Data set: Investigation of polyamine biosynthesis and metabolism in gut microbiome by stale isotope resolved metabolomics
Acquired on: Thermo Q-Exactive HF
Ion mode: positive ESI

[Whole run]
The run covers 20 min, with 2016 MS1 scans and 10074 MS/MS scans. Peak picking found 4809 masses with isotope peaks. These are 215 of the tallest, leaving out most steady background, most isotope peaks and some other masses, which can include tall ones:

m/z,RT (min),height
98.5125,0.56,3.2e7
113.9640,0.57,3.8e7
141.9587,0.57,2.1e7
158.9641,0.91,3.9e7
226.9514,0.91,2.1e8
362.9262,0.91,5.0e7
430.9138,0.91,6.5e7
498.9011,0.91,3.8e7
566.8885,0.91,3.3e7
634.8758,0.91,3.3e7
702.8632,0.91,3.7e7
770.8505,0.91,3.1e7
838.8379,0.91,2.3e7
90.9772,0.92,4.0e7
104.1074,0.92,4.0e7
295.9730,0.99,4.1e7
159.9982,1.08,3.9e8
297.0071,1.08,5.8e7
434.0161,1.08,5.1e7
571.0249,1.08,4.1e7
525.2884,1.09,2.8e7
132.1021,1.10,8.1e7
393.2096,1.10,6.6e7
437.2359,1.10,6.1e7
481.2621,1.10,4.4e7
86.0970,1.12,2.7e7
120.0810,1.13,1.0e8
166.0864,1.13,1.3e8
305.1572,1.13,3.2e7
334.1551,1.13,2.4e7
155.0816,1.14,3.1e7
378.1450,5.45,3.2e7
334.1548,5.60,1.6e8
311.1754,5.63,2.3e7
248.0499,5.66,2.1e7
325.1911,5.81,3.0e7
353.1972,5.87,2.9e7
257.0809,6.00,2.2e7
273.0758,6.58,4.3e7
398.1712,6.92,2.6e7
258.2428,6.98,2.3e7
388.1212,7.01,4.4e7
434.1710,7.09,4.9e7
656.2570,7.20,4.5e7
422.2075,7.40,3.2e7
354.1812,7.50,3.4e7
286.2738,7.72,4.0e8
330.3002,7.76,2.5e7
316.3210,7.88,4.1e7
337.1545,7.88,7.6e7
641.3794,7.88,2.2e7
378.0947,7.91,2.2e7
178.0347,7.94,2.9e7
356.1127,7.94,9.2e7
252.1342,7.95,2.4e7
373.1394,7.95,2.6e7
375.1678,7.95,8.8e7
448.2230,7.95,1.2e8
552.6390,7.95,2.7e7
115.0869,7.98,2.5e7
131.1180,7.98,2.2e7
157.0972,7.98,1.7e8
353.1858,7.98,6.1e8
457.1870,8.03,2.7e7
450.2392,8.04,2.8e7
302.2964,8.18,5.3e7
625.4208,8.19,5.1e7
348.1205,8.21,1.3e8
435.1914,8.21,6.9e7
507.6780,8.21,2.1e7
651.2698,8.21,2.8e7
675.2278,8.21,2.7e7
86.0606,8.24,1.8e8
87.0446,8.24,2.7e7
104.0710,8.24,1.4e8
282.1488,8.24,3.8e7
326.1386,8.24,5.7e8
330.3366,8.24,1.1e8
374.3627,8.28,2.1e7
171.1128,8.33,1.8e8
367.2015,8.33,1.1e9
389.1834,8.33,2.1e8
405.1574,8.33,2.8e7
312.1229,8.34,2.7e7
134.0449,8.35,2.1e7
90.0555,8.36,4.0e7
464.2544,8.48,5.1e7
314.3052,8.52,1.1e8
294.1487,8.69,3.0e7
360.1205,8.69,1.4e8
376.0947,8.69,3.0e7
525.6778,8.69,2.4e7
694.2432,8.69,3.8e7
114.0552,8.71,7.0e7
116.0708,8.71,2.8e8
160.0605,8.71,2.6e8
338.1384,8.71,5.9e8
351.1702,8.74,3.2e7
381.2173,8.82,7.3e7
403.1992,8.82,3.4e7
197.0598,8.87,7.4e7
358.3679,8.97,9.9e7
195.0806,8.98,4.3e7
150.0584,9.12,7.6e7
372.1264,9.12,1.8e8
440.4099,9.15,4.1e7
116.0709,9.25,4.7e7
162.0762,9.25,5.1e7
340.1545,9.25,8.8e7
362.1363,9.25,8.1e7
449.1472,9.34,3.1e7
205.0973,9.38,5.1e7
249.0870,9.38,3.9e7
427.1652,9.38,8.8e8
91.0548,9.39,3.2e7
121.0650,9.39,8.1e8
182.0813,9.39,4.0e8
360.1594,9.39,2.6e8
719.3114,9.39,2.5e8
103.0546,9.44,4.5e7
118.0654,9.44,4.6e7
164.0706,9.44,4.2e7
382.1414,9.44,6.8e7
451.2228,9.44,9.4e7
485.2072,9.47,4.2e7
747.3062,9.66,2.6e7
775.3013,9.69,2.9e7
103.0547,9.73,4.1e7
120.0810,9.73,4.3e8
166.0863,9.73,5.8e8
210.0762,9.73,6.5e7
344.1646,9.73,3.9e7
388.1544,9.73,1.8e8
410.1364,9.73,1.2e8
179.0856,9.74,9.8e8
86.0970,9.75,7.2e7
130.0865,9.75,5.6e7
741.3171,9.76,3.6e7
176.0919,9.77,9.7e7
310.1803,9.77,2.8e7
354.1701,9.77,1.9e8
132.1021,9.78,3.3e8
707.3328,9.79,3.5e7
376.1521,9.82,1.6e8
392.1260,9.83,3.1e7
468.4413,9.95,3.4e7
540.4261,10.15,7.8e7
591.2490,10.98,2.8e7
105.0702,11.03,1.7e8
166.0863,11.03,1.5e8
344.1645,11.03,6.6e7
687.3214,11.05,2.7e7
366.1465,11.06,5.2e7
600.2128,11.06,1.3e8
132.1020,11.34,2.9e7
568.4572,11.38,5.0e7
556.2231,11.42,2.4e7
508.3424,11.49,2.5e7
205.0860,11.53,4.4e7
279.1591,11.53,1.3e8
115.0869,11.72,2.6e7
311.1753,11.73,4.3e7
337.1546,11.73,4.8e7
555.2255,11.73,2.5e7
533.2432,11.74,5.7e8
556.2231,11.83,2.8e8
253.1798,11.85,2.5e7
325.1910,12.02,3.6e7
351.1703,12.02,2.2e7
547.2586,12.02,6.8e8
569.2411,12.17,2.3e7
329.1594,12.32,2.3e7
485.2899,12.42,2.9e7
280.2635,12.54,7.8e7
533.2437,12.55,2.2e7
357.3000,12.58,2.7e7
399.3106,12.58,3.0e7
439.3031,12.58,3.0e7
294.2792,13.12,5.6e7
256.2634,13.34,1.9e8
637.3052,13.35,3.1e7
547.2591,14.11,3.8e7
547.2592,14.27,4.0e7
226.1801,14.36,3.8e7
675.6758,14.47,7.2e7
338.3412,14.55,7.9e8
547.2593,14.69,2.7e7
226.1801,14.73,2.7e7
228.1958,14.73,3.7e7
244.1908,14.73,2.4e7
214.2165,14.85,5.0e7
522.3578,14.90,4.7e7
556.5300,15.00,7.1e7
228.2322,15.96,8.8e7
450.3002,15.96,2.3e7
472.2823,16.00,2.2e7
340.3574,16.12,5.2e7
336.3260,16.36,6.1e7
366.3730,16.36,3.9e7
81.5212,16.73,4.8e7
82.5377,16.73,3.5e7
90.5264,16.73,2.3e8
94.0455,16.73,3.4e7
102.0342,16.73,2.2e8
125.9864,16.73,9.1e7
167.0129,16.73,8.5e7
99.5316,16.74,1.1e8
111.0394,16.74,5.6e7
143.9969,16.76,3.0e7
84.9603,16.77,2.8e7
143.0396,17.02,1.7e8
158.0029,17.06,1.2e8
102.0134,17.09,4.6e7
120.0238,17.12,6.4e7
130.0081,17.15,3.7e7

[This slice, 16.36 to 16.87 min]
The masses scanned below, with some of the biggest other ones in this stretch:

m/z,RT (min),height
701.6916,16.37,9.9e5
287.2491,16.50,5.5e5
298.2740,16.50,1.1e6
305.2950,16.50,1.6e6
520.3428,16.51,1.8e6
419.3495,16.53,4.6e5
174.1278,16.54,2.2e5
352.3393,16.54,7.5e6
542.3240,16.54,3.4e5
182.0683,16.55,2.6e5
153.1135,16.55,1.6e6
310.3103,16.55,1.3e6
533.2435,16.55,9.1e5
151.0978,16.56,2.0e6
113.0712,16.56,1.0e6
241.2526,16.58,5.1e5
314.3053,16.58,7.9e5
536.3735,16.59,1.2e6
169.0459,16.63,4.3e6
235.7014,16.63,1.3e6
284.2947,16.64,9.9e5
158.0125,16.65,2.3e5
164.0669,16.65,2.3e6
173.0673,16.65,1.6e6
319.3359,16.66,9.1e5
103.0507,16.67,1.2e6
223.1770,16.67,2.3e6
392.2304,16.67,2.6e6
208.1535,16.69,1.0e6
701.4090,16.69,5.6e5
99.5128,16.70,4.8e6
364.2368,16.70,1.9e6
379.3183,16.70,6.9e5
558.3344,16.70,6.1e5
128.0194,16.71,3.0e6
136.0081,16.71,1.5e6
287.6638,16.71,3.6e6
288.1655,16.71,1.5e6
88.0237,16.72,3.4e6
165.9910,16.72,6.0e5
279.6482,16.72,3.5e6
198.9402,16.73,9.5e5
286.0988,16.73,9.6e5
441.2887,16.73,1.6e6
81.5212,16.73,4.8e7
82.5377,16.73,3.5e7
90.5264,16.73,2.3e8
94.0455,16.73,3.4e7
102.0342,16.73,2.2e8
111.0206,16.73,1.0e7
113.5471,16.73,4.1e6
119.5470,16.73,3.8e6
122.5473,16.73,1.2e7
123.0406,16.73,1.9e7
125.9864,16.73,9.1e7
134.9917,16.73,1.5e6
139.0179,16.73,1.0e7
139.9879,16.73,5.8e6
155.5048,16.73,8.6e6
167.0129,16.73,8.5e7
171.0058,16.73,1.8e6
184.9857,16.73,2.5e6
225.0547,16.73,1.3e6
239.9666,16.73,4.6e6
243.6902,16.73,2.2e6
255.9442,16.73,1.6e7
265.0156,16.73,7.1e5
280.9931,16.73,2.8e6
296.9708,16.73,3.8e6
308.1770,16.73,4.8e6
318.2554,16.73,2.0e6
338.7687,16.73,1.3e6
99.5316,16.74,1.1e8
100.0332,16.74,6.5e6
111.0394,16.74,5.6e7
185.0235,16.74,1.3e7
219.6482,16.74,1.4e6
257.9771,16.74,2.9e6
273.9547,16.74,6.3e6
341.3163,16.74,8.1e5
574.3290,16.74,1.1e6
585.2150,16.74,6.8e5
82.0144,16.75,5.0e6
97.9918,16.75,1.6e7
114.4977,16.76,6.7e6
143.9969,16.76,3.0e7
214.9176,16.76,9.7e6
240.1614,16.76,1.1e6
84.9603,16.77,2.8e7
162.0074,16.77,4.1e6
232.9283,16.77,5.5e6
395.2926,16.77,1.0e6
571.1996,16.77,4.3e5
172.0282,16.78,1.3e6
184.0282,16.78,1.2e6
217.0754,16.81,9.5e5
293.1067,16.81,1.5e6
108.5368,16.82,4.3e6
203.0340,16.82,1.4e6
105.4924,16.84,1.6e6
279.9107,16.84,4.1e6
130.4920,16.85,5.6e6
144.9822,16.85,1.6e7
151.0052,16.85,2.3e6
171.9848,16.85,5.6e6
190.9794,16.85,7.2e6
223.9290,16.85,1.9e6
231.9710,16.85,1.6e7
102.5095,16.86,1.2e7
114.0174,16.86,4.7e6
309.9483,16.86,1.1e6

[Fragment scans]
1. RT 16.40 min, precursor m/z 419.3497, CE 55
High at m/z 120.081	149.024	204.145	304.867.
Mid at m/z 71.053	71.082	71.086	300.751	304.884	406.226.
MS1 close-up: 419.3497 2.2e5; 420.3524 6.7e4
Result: By mass alone: 149.024 C8H5O3+, 120.081 C8H10N+, 71.086 C5H11+.

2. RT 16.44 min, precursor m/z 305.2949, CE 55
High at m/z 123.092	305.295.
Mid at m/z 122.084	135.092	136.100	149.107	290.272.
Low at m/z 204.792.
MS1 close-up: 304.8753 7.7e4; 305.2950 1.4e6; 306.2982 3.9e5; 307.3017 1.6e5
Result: Ion formula probably C20H37N2+.
Peak formulas, by exact mass:
  122.084: C7H10N2+•
  123.092: C7H11N2+ (loss of C13H26)
  135.092: C8H11N2+ (loss of C12H26)
  149.107: C9H13N2+ (loss of C11H24)
  305.295: C20H37N2+ (precursor)

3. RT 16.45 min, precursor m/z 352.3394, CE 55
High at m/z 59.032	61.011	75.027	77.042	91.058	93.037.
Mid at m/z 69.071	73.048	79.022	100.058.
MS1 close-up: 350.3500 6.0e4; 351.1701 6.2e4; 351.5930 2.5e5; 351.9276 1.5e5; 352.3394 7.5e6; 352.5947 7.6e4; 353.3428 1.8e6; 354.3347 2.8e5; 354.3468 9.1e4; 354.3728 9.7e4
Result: By mass alone: 69.071 C5H9+.

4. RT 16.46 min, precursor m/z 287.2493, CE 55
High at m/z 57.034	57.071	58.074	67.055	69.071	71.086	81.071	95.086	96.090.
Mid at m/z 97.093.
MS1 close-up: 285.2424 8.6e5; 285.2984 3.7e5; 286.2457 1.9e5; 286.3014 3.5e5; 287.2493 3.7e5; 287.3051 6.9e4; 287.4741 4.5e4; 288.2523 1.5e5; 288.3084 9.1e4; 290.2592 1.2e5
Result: By mass alone: 95.086 C7H11+, 81.071 C6H9+, 71.086 C5H11+, 67.055 C5H7+.

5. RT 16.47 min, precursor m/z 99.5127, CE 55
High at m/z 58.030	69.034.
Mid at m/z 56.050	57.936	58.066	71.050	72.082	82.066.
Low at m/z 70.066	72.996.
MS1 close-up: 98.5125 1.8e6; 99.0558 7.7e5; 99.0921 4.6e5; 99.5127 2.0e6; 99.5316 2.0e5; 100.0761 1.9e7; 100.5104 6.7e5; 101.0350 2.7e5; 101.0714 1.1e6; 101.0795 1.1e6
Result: No confident match or formula. The spectrum may be mixed.

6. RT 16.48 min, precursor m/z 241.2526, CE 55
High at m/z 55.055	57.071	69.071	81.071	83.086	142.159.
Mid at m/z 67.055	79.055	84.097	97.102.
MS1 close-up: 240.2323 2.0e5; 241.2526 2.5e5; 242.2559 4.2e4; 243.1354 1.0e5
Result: Likely formula C16H32O ([M+H]+, ion C16H33O+).
Peak formulas, by exact mass:
  55.055: C4H7+ (loss of C12H26O)
  57.071: C4H9+ (loss of C12H24O)
  67.055: C5H7+
  69.071: C5H9+ (loss of C11H24O)
  81.071: C6H9+
  83.086: C6H11+ (loss of C10H22O)
  97.102: C7H13+ (loss of C9H20O)

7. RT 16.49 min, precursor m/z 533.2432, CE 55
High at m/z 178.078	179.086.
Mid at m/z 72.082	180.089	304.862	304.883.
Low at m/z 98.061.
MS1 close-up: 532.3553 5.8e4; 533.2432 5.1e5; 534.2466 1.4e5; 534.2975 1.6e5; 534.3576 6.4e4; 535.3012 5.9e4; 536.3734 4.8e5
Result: Likely formula C34H32N2O4 ([M+H]+, ion C34H33N2O4+).
Peak formulas, by exact mass:
  72.082: C4H10N+
  178.078: C14H10+•
  179.086: C14H11+
Chance of each structure for C34H32N2O4 [M+H]+:
  O=C(NCCCCNC(=O)OCC1c2ccccc2-c2ccccc21)OCC1c2ccccc2-c2ccccc21 (in silico): 0.23
  something else: 0.77

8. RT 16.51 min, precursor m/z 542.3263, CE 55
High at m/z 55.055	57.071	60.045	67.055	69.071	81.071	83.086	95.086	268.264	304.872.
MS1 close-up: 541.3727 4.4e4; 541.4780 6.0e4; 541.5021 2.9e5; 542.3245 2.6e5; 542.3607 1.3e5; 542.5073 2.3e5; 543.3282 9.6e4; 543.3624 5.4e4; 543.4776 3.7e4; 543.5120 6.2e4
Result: By mass alone: 95.086 C7H11+, 83.086 C6H11+, 81.071 C6H9+, 69.071 C5H9+, 67.055 C5H7+, 55.055 C4H7+. The spectrum may be mixed.

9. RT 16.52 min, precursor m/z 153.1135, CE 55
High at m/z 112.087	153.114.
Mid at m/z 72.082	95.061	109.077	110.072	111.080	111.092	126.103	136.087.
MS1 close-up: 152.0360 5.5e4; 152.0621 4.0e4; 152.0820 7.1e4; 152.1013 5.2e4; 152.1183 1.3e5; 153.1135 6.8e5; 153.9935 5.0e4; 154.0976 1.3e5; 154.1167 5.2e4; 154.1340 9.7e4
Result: The ion is C7H13N4+.
Peak formulas, by exact mass:
  72.082: C4H10N+ (loss of C3H3N3)
  95.061: C5H7N2+ (loss of C2H6N2)
  109.077: C6H9N2+ (loss of CH4N2)
  110.072: C5H8N3+ (loss of C2H5N)
  111.092: C6H11N2+ (loss of CH2N2)
  112.087: C5H10N3+ (loss of C2H3N)
  126.103: C6H12N3+ (loss of HCN)
  136.087: C7H10N3+ (loss of NH3)
  153.114: C7H13N4+ (precursor)

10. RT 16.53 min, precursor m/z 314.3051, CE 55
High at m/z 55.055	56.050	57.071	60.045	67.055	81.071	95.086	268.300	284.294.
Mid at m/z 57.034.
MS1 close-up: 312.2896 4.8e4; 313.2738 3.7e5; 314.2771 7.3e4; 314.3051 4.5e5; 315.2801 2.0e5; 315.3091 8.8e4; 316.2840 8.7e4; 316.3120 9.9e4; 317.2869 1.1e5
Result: The ion is C19H40NO2+.
Peak formulas, by exact mass:
  55.055: C4H7+
  56.050: C3H6N+
  57.034: C3H5O+
  57.071: C4H9+
  60.045: C2H6NO+
  67.055: C5H7+
  81.071: C6H9+
  95.086: C7H11+
  268.300: C18H38N+ (loss of CH2O2)

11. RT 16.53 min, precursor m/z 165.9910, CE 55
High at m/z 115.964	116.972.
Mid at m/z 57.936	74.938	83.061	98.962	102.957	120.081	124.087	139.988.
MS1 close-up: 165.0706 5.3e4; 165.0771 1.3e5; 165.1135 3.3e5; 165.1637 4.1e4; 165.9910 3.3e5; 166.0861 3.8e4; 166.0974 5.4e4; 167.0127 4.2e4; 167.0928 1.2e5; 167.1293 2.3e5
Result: Unassigned.

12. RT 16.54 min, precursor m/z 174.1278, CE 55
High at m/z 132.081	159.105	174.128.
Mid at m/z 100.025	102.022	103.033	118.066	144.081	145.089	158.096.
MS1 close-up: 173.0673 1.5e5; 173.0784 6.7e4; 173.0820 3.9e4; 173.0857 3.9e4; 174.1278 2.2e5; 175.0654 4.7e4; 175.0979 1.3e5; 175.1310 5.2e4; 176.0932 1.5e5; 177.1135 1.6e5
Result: Likely formula C12H15N ([M+H]+, ion C12H16N+).
Peak formulas, by exact mass:
  118.066: C8H8N+ (loss of C4H8)
  132.081: C9H10N+ (loss of C3H6)
  144.081: C10H10N+ (loss of C2H6)
  145.089: C10H11N+•
  158.096: C11H12N+ (loss of CH4)
  159.105: C11H13N+•
  174.128: C12H16N+ (precursor)
Chance of each structure for C12H15N [M+H]+:
  2,2,4-Trimethyl-1,2-dihydroquinoline, CC1=CC(C)(C)Nc2ccccc21: 0.39
  1,2,6-trimethyl-2H-quinoline, Cc1ccc2c(c1)C=CC(C)N2C: 0.05
  something else: 0.56

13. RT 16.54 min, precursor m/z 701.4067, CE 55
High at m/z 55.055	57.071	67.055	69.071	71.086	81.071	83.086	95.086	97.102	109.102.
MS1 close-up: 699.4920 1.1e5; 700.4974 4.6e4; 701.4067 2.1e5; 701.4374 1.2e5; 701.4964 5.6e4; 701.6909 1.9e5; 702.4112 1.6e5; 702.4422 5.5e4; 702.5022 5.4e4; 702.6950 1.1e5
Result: By mass alone: 109.102 C8H13+, 97.102 C7H13+, 95.086 C7H11+, 83.086 C6H11+, 81.071 C6H9+, 71.086 C5H11+, 69.071 C5H9+, 67.055 C5H7+, 57.071 C4H9+, 55.055 C4H7+. Ranked ion formulas (unconfirmed): C31H61N2O15+, score 0.16. The spectrum may be mixed.

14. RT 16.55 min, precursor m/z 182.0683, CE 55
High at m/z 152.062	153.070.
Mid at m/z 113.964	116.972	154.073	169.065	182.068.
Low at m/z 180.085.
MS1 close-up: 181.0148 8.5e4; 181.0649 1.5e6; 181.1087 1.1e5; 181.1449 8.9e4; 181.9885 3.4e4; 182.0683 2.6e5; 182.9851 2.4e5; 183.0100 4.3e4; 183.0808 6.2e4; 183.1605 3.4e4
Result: Likely formula C13H8O ([M+H]+, ion C13H9O+). The selected precursor is its M+1 isotope peak.

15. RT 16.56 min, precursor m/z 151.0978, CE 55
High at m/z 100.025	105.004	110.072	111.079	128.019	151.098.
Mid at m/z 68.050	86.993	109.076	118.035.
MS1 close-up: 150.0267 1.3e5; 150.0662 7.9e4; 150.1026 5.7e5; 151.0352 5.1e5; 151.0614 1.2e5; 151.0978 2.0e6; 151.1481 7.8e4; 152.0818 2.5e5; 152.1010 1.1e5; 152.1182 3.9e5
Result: The ion is C7H11N4+. A better scan would help confirm this.

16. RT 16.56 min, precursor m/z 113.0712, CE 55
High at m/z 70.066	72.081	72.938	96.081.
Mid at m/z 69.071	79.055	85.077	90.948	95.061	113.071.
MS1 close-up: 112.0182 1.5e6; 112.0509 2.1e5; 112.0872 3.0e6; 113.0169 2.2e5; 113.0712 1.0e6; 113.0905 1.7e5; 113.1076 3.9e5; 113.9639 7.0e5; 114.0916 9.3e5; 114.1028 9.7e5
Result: Ion formula probably C5H9N2O+. The spectrum may be mixed.

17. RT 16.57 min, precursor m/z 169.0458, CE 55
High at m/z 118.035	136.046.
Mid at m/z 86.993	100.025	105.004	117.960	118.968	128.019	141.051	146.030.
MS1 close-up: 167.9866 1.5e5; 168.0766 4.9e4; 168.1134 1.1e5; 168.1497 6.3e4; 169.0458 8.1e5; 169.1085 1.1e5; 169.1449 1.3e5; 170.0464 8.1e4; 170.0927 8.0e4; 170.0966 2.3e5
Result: Reads as magnesium adduct ion (MgC5H9N2O3+).

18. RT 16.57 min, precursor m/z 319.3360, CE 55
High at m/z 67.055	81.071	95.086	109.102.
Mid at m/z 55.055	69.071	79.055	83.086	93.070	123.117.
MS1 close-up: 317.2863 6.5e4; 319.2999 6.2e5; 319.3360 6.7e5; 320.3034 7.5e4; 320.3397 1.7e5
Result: The ion is C23H43+.
Peak formulas, by exact mass:
  55.055: C4H7+
  67.055: C5H7+
  69.071: C5H9+
  79.055: C6H7+
  81.071: C6H9+
  83.086: C6H11+
  93.070: C7H9+
  95.086: C7H11+
  109.102: C8H13+
  123.117: C9H15+ (loss of C14H28)

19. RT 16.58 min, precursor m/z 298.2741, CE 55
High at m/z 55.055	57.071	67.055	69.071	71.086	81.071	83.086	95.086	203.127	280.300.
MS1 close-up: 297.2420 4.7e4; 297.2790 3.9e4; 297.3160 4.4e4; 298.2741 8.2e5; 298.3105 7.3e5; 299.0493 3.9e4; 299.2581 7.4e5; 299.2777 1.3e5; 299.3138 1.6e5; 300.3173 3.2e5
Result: The ion is C18H36NO2+.
Peak formulas, by exact mass:
  55.055: C4H7+
  57.071: C4H9+
  67.055: C5H7+
  69.071: C5H9+
  71.086: C5H11+
  81.071: C6H9+
  83.086: C6H11+
  95.086: C7H11+

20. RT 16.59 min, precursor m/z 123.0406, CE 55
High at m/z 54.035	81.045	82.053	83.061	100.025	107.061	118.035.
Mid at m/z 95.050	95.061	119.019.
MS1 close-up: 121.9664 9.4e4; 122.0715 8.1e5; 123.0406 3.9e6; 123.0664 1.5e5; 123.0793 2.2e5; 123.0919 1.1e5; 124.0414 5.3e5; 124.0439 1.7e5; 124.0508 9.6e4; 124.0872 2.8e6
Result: Reads as magnesium adduct ion (MgC4H7N2O+). A better scan would help confirm this.

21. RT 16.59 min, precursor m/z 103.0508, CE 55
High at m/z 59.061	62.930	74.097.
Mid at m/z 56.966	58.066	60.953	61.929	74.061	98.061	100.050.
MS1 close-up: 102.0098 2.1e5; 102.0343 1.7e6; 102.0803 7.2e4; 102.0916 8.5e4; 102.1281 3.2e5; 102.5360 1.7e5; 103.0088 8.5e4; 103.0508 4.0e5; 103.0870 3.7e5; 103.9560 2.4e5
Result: Mass differences fit CO2 to 59.061. The spectrum may be mixed.

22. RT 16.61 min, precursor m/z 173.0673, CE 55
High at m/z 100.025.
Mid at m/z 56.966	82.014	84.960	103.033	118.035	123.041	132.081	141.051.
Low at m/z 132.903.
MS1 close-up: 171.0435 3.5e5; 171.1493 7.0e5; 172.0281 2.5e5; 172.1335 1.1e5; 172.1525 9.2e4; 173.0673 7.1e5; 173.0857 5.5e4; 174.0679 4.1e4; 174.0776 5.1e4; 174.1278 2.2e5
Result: Reads as magnesium adduct ion (MgC7H9N4+).

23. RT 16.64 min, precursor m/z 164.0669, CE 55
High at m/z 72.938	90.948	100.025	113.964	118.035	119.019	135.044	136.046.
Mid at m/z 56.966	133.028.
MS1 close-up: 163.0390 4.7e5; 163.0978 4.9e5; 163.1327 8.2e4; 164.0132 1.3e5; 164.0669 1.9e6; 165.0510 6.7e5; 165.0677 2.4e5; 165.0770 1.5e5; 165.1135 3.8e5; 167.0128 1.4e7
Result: Unassigned.

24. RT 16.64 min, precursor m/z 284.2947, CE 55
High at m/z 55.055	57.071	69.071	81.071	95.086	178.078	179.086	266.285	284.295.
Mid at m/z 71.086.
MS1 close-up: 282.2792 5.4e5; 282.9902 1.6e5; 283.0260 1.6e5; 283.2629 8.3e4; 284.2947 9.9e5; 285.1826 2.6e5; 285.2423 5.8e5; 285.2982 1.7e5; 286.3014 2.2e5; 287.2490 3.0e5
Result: The ion is C18H38NO+.
Peak formulas, by exact mass:
  55.055: C4H7+
  57.071: C4H9+
  69.071: C5H9+
  71.086: C5H11+
  81.071: C6H9+
  95.086: C7H11+
  266.285: C18H36N+ (loss of H2O)
  284.295: C18H38NO+ (precursor)
Chance of each structure for C18H37NO [M+H]+:
  1-aminooctadecan-2-one, CCCCCCCCCCCCCCCCC(=O)CN: 0.38
  1-deoxy-3-dehydrosphinganine, CCCCCCCCCCCCCCCC(=O)C(C)N: 0.03
  something else: 0.59

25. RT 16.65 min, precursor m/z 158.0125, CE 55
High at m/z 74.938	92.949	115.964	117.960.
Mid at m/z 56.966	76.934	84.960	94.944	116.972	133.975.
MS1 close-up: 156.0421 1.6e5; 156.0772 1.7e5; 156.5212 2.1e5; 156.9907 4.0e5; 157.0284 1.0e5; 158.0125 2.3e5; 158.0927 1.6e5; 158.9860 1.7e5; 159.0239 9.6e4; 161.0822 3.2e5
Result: Likely inorganic or metal-containing ion.

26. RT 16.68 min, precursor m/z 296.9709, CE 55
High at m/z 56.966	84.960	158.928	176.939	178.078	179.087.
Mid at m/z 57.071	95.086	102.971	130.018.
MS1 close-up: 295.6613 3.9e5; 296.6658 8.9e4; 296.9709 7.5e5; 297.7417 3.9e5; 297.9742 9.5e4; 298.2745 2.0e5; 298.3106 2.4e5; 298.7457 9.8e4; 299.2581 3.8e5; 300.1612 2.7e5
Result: Likely inorganic or metal-containing ion.

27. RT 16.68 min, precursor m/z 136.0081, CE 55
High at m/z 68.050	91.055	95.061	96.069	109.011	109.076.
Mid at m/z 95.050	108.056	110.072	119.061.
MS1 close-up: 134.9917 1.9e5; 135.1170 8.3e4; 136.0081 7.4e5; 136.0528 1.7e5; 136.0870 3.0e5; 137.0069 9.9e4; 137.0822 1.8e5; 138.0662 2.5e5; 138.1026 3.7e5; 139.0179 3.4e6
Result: No annotation.

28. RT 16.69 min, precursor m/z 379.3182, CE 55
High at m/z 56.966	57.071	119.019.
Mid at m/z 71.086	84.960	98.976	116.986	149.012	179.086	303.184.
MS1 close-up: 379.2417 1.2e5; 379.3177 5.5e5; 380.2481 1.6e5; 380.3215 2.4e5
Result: By mass alone: 71.086 C5H11+, 57.071 C4H9+.

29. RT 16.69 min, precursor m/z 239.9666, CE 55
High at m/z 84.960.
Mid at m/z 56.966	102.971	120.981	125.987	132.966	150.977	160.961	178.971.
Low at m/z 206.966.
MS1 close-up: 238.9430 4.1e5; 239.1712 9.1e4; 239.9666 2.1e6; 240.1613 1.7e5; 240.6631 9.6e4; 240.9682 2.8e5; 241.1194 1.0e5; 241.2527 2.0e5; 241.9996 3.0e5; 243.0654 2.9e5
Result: Likely inorganic or metal-containing ion.

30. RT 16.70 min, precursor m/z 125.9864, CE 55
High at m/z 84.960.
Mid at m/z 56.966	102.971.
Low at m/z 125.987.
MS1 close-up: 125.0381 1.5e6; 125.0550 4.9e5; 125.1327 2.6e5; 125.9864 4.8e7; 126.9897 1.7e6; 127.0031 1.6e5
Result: Reads as calcium adduct ion (CaC3H4NO2+).

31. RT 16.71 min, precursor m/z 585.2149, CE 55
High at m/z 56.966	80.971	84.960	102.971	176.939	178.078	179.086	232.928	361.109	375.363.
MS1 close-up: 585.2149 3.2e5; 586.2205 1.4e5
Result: Ion formula probably C35H34KN2O4+. Another ion of the same compound would help confirm this. Much of the strong signal is not assigned to this ion.

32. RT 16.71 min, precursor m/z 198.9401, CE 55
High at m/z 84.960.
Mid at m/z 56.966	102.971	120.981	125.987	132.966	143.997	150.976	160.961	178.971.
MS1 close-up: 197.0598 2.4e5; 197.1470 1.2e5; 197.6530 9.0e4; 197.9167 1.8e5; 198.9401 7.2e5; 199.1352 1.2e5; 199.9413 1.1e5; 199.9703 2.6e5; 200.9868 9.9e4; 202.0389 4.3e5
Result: Likely inorganic or metal-containing ion.

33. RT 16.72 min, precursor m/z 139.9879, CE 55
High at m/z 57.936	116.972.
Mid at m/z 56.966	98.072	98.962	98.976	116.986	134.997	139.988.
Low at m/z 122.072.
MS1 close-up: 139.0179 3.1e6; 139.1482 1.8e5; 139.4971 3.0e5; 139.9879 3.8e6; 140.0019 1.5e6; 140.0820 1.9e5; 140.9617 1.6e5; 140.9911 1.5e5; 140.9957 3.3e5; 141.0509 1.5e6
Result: Likely inorganic or metal-containing ion.

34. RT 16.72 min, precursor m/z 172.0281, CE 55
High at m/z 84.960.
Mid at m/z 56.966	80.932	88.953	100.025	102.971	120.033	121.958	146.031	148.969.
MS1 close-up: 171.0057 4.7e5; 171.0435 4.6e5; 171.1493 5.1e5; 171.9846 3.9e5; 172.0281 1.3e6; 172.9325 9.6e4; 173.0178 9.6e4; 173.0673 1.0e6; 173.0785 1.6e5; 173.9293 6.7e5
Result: Likely inorganic or metal-containing ion.

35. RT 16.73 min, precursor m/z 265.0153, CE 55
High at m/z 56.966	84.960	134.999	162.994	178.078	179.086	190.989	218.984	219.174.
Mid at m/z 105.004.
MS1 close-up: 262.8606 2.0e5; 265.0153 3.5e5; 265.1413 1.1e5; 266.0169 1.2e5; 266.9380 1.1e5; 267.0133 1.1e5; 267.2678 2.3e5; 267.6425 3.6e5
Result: Unassigned.

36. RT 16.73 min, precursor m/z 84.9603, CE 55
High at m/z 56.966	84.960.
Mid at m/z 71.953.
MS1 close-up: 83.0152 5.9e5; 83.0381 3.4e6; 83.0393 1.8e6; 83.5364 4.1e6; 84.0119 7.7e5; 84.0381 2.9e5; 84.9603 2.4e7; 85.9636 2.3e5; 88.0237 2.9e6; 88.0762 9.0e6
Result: Likely inorganic or metal-containing ion.

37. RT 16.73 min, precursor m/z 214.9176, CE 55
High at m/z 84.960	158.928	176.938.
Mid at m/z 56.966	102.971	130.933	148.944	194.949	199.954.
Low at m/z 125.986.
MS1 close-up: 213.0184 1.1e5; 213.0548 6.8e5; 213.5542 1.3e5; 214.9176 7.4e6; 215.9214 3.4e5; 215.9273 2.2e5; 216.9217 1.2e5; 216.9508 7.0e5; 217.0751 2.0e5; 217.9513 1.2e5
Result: Likely inorganic or metal-containing ion.

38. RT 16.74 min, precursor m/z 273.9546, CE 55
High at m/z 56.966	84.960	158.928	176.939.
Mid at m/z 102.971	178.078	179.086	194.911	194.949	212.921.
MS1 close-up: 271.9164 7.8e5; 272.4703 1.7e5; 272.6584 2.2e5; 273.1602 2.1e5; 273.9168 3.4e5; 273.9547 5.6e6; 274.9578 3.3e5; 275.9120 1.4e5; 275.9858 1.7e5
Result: Likely inorganic or metal-containing ion.

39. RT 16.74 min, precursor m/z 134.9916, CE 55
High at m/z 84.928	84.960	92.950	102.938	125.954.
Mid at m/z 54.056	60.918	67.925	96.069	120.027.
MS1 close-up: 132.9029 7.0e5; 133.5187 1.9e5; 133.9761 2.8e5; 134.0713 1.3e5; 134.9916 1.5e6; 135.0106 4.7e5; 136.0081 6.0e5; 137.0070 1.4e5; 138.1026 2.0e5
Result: Likely inorganic or metal-containing ion.

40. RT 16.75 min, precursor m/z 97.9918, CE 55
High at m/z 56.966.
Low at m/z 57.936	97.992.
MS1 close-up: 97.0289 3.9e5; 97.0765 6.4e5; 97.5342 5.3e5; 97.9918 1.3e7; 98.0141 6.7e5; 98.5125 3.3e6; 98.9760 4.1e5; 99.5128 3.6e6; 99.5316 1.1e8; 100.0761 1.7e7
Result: Likely inorganic or metal-containing ion. A better scan would help confirm this.

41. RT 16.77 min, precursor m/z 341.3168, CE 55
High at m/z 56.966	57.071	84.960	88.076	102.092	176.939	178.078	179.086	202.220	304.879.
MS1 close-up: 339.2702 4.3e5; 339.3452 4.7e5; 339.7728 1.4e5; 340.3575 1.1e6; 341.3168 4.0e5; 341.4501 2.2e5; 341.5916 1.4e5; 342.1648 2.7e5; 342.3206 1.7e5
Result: By mass alone: 102.092 C5H12NO+, 88.076 C4H10NO+.

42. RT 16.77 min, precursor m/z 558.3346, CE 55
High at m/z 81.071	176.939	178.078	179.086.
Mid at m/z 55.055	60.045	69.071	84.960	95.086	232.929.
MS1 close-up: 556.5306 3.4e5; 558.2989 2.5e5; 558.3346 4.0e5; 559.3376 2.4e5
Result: By mass alone: 95.086 C7H11+, 81.071 C6H9+, 69.071 C5H9+.

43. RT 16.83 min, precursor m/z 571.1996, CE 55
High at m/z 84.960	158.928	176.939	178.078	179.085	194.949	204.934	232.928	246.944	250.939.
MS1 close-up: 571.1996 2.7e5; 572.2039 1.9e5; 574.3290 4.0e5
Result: Ion formula probably C34H32KN2O4+. Another ion of the same compound would help confirm this. Much of the strong signal is not assigned to this ion.

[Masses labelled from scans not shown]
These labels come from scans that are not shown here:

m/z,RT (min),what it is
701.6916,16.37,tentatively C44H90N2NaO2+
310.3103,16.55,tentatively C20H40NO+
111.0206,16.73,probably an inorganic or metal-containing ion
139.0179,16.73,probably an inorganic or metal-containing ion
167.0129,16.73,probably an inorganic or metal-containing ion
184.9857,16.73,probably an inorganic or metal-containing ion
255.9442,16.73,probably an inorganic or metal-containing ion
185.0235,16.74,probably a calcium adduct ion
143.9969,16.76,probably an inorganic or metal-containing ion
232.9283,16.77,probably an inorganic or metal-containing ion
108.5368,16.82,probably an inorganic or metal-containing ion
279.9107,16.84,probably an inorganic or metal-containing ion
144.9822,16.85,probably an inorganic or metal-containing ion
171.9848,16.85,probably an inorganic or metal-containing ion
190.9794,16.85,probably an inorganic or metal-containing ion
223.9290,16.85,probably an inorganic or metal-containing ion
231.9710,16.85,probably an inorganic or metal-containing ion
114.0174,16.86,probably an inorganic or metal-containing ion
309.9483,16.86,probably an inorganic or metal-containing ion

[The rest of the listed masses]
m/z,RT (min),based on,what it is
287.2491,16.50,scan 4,unknown
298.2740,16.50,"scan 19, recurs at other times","C18H36NO2+ (perhaps background, or a peak's tail)"
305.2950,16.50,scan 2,tentatively C20H37N2+
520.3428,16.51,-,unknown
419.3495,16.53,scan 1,unknown
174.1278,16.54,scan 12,probably C12H15N [M+H]+
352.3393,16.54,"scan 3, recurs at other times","unknown (perhaps background, or a peak's tail)"
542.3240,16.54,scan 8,unknown
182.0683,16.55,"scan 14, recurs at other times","perhaps an isotope peak of C13H9O+ (perhaps background, or a peak's tail)"
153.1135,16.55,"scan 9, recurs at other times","C7H13N4+ (perhaps background, or a peak's tail)"
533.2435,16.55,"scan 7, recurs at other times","probably C34H32N2O4 [M+H]+ (perhaps background, or a peak's tail)"
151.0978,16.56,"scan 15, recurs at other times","probably C7H11N4+ (perhaps background, or a peak's tail)"
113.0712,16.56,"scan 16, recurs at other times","tentatively C5H9N2O+ (the spectrum may be mixed) (perhaps background, or a peak's tail)"
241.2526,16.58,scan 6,probably C16H32O [M+H]+
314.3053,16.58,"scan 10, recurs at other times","C19H40NO2+ (perhaps background, or a peak's tail)"
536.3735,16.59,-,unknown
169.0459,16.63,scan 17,probably a magnesium adduct ion
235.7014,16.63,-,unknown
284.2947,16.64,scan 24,C18H38NO+
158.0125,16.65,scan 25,probably an inorganic or metal-containing ion
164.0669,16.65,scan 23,unknown
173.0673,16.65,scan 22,probably a magnesium adduct ion
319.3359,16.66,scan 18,C23H43+
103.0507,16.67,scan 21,unknown
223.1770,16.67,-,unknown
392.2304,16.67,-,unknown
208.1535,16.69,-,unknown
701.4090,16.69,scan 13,unknown
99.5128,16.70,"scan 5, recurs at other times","unknown (perhaps background, or a peak's tail)"
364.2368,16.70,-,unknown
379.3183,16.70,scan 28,unknown
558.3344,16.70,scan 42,unknown
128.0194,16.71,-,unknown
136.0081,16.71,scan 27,unknown
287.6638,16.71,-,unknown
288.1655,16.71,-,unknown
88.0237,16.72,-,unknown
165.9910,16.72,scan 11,unknown
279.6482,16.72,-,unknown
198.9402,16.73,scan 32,probably an inorganic or metal-containing ion
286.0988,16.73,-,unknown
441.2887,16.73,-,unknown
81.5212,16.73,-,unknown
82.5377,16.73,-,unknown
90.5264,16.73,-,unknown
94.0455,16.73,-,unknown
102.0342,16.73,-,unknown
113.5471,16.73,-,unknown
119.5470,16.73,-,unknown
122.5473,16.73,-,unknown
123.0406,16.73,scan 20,probably a magnesium adduct ion
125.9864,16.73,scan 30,probably a calcium adduct ion
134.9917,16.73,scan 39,probably an inorganic or metal-containing ion
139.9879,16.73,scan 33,probably an inorganic or metal-containing ion
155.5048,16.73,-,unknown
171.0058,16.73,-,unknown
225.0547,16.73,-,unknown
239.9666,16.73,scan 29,probably an inorganic or metal-containing ion
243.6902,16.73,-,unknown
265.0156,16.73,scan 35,unknown
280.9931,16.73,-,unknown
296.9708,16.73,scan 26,probably an inorganic or metal-containing ion
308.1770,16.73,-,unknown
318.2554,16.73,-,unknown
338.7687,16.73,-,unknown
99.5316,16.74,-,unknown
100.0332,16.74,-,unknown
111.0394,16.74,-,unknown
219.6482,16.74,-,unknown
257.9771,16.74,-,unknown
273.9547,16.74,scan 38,probably an inorganic or metal-containing ion
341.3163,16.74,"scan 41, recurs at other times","unknown (perhaps background, or a peak's tail)"
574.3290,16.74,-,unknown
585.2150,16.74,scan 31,tentatively C35H34KN2O4+ (the spectrum may be mixed)
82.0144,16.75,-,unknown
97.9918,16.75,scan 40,probably an inorganic or metal-containing ion
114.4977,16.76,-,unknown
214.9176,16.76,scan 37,probably an inorganic or metal-containing ion
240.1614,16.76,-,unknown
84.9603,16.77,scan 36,probably an inorganic or metal-containing ion
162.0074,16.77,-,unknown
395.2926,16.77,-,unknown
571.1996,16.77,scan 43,tentatively C34H32KN2O4+ (the spectrum may be mixed)
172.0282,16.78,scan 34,probably an inorganic or metal-containing ion
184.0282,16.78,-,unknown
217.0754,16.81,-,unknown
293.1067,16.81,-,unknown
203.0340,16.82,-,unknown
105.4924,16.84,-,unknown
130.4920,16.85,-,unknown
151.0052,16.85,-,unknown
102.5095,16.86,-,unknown